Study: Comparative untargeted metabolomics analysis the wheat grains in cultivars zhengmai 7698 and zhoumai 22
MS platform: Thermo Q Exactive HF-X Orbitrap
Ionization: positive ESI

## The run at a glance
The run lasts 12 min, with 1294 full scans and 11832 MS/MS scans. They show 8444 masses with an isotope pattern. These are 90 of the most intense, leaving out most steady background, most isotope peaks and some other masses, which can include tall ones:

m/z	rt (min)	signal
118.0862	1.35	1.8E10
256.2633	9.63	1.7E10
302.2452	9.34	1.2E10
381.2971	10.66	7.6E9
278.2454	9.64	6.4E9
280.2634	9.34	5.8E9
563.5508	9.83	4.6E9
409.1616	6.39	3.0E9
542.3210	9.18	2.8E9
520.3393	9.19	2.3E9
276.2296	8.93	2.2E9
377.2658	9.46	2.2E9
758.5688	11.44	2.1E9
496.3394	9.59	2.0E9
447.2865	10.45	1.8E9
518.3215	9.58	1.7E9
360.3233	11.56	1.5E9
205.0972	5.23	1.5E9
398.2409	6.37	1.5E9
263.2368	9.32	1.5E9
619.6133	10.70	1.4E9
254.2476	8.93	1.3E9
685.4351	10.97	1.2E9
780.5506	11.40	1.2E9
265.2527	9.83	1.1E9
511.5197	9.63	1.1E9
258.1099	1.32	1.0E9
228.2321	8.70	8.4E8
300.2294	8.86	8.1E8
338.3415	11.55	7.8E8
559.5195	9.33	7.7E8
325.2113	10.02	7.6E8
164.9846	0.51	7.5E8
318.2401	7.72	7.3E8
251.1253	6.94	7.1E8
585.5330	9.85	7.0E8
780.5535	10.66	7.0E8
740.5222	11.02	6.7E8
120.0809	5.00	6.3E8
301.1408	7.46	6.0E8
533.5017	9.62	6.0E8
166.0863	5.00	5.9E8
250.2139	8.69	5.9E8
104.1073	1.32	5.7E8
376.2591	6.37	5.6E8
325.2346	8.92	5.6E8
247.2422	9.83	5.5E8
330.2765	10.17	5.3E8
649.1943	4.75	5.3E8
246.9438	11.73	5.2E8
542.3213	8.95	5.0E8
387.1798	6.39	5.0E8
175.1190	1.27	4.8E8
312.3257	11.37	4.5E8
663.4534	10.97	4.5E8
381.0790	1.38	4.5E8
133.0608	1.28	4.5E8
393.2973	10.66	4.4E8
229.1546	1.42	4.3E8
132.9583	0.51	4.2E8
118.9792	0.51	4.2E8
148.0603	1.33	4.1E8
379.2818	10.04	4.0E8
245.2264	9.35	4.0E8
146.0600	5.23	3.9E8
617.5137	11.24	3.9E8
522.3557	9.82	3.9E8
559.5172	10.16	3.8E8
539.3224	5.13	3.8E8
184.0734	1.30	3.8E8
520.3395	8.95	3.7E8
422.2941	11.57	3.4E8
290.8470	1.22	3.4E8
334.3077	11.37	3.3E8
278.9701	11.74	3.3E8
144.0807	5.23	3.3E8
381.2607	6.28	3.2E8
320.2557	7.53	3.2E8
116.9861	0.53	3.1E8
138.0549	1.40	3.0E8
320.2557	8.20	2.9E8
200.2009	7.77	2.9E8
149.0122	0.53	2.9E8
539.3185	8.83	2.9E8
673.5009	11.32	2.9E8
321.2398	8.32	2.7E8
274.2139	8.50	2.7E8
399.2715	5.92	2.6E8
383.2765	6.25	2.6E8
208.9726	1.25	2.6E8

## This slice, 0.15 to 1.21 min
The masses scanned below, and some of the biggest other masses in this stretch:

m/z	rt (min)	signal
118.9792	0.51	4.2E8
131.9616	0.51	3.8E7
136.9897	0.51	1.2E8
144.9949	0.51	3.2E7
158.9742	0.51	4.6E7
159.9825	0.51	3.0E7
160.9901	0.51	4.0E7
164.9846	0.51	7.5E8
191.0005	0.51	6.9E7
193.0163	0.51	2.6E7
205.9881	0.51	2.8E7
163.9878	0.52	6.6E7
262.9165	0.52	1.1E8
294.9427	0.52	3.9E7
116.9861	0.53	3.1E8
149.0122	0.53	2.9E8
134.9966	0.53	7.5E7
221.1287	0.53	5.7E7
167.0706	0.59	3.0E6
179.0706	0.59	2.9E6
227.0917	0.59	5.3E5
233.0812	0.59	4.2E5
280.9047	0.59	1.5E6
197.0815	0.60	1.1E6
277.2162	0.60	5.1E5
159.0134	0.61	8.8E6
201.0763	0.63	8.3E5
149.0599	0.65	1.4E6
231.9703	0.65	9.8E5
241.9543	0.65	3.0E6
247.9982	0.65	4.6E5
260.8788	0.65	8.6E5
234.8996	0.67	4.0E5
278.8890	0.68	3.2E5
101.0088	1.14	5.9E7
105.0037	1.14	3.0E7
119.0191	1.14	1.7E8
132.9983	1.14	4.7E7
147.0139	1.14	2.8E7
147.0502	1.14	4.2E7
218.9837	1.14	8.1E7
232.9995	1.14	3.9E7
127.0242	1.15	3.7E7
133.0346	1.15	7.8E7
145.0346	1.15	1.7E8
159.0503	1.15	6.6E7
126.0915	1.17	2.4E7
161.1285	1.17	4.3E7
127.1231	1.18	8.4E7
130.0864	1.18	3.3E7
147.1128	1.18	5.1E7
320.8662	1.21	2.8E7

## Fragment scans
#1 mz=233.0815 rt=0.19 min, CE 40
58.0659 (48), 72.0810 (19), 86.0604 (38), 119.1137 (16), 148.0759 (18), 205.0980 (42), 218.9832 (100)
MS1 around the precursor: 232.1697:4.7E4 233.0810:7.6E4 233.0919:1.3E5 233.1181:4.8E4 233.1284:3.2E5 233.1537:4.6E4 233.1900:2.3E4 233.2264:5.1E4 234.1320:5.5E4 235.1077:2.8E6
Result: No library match. No formula scored well. Small ions: 86.0604 C4H8NO+, 72.0810 C4H10N+, 58.0659 C3H8N+. The spectrum may be mixed.

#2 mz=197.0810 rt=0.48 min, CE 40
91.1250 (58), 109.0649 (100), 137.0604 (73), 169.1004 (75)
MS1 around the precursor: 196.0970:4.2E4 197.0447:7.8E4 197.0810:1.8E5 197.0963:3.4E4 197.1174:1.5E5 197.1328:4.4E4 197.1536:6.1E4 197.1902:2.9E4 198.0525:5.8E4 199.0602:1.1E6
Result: Composition C10H13O4+; not identified further. Confidence 0.99.
Peak assignments: 109.0649: C7H9O+ (C3H4O3 lost) | 137.0604: C8H9O2+ (C2H4O2 lost)

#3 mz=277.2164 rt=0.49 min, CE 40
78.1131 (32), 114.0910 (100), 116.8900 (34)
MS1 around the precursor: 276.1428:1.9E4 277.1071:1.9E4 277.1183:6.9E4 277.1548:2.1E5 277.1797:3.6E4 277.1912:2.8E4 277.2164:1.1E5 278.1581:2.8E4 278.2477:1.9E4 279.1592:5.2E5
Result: Likely inorganic or metal-containing ion. A better scan would help confirm this. Confidence 0.78. The spectrum may be mixed.

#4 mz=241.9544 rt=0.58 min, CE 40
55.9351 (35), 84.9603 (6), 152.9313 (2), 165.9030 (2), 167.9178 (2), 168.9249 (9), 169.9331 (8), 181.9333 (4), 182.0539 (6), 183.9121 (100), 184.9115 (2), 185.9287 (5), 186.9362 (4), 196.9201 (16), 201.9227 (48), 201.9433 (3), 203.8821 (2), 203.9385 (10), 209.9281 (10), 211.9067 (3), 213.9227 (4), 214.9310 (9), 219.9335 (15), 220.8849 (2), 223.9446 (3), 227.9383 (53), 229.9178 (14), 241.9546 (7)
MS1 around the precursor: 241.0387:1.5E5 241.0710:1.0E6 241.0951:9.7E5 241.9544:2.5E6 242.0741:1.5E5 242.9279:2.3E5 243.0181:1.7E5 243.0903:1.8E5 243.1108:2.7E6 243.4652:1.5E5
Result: Likely inorganic or metal-containing ion. Confidence 0.80.

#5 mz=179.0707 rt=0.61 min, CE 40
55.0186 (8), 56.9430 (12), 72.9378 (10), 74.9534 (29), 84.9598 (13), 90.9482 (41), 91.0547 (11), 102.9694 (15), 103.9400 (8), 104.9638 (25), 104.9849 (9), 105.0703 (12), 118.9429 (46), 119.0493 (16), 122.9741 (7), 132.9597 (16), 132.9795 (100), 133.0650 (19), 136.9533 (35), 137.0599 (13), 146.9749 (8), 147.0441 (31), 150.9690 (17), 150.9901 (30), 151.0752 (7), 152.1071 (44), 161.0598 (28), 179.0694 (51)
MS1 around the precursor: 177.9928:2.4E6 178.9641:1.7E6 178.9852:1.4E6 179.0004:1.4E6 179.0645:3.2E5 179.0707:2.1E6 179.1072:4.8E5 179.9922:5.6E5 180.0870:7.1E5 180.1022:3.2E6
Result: Tentative composition C10H11O3+. This ion alone may not settle the call. Much of the strong signal is not assigned to this ion. The spectrum may be mixed.

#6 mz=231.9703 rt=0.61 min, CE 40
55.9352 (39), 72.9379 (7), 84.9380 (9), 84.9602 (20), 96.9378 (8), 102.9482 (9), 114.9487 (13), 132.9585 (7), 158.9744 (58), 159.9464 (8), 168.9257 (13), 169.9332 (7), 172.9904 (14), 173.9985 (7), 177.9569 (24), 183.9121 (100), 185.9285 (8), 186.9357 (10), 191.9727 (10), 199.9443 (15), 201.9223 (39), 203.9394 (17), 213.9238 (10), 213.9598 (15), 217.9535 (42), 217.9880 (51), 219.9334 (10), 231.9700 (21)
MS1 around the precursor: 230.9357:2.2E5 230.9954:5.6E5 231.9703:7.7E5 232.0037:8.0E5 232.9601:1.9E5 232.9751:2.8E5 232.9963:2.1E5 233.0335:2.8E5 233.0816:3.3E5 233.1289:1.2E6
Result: Likely inorganic or metal-containing ion. Confidence 0.80. The spectrum may be mixed.

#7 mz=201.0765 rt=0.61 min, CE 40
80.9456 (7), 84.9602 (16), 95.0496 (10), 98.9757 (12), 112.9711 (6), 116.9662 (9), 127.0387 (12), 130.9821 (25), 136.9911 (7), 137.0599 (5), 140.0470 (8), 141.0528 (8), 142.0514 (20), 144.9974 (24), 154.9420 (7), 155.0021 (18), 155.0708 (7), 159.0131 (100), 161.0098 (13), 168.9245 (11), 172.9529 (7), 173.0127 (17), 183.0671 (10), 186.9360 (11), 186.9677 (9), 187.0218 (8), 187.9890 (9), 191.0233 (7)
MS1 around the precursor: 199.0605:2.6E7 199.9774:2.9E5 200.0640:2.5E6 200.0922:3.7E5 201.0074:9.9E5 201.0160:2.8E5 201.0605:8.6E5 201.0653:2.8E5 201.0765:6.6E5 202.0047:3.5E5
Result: Tentative composition C9H13O5+. This ion alone may not settle the call. Much of the strong signal is not assigned to this ion. The spectrum may be mixed.

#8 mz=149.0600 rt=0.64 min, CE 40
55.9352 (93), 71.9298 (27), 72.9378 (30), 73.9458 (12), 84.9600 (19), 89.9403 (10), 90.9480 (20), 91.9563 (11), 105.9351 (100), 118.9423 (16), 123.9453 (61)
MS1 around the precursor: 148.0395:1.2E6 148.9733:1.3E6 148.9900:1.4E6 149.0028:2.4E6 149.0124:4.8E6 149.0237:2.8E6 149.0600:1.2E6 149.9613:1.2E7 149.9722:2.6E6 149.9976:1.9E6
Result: Likely inorganic or metal-containing ion. Confidence 0.80. The spectrum may be mixed.

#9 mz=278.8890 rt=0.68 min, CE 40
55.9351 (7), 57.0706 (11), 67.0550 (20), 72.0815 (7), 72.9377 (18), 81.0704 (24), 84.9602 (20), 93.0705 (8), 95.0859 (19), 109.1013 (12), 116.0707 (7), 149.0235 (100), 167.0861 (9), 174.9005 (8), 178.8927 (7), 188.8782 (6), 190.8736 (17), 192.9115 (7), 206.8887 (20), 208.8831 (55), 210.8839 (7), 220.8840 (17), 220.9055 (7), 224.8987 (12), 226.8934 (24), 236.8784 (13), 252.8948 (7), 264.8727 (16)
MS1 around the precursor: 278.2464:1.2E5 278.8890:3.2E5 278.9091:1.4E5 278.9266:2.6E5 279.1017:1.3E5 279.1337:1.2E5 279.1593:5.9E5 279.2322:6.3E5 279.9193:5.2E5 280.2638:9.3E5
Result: Likely inorganic or metal-containing ion. Confidence 0.80. The spectrum may be mixed.

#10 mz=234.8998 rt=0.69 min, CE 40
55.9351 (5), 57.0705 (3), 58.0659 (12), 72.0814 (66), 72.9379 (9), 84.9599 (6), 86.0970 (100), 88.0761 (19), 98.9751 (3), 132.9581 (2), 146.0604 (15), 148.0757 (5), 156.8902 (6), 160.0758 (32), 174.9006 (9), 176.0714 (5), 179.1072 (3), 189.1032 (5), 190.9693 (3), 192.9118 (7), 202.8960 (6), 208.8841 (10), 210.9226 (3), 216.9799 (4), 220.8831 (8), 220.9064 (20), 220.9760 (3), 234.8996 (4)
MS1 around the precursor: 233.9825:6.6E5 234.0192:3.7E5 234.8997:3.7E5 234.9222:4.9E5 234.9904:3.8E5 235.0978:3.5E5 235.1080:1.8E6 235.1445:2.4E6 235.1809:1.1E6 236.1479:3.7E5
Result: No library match. No formula scored well. The spectrum may be mixed.

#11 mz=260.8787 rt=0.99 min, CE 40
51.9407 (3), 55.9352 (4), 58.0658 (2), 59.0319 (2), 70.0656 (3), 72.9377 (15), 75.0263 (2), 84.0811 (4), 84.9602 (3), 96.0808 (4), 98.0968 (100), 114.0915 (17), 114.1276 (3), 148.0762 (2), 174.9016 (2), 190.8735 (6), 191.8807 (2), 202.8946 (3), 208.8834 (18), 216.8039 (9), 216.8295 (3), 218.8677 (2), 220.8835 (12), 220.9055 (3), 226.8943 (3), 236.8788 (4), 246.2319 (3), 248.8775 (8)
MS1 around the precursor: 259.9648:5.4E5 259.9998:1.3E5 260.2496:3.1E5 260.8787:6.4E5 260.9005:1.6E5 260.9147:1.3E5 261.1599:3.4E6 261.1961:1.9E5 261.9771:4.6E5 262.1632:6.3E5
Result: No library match. No formula scored well. The spectrum may be mixed.

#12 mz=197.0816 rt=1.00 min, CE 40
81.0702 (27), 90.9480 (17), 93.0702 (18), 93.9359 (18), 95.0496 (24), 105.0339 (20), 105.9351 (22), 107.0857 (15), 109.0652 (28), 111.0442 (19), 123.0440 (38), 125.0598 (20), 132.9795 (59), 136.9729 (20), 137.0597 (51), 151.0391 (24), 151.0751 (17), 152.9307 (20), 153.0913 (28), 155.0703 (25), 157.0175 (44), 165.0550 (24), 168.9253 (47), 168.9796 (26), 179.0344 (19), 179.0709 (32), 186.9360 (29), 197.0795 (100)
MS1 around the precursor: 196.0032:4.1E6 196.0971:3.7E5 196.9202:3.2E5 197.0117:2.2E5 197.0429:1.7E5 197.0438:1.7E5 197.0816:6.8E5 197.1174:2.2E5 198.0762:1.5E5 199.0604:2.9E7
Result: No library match. No formula scored well. Mass differences fit H2O to 179.0709, C2H2O to 155.0703, CO2 to 153.0913, C2H4O2 to 137.0597. Small ions: 125.0598 C7H9O2+, 111.0442 C6H7O2+, 109.0652 C7H9O+, 107.0857 C8H11+, 95.0496 C6H7O+, 93.0702 C7H9+, 81.0702 C6H9+. The spectrum may be mixed.

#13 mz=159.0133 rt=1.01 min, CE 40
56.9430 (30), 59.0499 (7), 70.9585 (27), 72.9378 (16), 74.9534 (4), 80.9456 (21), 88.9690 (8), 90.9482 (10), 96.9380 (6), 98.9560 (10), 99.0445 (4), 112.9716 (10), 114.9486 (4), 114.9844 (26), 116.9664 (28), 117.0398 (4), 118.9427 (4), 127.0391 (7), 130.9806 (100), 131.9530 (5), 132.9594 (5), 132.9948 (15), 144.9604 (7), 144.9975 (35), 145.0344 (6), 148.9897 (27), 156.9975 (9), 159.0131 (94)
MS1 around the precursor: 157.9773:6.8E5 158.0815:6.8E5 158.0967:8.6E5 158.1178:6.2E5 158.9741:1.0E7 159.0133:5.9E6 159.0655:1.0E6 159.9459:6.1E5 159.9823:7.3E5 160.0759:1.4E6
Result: Likely inorganic or metal-containing ion. Confidence 0.80. The spectrum may be mixed.

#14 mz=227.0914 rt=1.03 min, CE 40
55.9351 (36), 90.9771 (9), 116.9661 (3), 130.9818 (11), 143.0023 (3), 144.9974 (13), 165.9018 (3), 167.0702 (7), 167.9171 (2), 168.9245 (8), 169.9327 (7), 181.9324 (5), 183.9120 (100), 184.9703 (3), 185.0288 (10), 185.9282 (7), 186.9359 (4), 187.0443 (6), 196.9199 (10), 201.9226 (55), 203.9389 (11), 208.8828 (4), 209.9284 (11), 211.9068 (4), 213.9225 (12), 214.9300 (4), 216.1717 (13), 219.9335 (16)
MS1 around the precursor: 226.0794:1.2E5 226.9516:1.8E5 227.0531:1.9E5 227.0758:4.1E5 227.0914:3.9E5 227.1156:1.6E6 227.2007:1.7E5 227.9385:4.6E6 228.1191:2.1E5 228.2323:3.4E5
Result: Tentative composition C11H15O5+. This ion alone may not settle the call. Much of the strong signal is not assigned to this ion. The spectrum may be mixed.

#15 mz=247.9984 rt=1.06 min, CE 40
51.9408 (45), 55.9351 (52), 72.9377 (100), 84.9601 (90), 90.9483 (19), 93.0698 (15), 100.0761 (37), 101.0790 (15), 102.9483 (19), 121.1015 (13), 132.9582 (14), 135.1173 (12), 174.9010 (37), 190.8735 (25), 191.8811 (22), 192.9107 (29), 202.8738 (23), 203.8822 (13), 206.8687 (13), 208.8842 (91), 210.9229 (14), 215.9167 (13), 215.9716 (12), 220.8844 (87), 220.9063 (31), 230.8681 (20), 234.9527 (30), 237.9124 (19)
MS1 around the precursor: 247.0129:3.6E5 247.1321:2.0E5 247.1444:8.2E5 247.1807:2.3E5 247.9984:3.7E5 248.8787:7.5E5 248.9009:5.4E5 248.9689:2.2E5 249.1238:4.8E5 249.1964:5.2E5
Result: Likely inorganic or metal-containing ion. Confidence 0.80.

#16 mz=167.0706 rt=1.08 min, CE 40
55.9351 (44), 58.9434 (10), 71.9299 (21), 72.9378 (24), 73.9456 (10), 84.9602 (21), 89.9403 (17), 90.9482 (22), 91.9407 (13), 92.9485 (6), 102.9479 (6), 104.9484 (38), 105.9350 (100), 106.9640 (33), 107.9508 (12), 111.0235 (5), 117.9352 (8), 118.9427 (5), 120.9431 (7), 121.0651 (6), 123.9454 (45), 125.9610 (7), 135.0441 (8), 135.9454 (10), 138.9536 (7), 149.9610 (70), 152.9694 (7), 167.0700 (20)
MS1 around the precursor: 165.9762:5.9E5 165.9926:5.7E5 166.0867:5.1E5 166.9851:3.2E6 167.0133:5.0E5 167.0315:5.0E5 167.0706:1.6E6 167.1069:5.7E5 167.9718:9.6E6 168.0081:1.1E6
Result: Likely inorganic or metal-containing ion. Confidence 0.80. The spectrum may be mixed.

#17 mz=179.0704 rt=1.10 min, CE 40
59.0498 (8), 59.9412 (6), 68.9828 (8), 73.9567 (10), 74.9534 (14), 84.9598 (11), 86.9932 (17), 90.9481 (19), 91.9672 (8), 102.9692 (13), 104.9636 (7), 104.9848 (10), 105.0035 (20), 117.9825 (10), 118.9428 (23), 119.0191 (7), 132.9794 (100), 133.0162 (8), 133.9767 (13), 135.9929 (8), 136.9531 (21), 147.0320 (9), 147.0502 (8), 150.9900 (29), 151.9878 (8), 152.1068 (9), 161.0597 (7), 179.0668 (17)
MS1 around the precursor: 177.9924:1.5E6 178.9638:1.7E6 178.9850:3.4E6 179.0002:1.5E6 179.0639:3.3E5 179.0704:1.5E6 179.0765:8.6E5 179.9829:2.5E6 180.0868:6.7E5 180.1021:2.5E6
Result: Tentative composition C10H11O3+. This spectrum alone may not be enough to confirm it. Much of the strong signal is not assigned to this ion. The spectrum may be mixed.

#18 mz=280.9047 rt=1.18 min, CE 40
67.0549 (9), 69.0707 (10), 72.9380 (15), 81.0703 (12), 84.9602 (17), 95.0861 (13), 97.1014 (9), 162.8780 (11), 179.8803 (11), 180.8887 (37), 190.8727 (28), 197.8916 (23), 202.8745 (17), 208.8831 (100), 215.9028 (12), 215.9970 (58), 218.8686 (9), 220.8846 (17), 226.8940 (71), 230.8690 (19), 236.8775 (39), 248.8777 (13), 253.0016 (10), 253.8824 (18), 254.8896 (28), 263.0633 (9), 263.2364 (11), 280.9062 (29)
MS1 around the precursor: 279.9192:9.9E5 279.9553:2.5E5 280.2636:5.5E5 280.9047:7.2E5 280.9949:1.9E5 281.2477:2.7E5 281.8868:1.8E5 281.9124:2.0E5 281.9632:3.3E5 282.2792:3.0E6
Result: Likely inorganic or metal-containing ion. Confidence 0.80. The spectrum may be mixed.

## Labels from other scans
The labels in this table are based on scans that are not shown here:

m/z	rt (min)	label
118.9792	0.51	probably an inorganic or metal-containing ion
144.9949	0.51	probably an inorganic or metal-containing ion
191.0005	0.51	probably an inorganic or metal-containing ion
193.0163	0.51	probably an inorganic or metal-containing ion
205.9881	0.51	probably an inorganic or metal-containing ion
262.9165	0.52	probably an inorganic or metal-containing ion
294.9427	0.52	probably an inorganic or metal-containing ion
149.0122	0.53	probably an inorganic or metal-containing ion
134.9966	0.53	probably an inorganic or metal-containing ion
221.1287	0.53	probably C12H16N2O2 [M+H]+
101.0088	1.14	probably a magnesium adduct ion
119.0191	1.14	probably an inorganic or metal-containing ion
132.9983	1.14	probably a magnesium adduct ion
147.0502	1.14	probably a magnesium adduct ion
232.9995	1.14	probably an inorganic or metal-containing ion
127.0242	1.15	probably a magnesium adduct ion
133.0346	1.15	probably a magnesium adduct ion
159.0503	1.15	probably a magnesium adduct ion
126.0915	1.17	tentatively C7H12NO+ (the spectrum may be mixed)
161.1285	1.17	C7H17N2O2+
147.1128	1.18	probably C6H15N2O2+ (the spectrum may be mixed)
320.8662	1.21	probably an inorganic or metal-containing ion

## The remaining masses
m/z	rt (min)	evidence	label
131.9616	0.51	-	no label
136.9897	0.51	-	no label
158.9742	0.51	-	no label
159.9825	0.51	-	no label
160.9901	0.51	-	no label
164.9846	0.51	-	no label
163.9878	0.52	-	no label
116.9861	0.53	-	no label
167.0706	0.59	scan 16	probably an inorganic or metal-containing ion
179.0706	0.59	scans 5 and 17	tentatively C10H11O3+ (the spectrum may be mixed)
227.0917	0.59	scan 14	tentatively C11H15O5+ (the spectrum may be mixed)
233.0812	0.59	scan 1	no label
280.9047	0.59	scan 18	probably an inorganic or metal-containing ion
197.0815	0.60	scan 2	C10H13O4+
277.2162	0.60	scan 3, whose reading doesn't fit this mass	no label
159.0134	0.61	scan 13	probably an inorganic or metal-containing ion
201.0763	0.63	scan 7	tentatively C9H13O5+ (the spectrum may be mixed)
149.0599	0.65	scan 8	probably an inorganic or metal-containing ion
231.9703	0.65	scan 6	probably an inorganic or metal-containing ion
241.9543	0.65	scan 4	probably an inorganic or metal-containing ion
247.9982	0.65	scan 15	probably an inorganic or metal-containing ion
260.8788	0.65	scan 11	no label
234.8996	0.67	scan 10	no label
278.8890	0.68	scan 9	probably an inorganic or metal-containing ion
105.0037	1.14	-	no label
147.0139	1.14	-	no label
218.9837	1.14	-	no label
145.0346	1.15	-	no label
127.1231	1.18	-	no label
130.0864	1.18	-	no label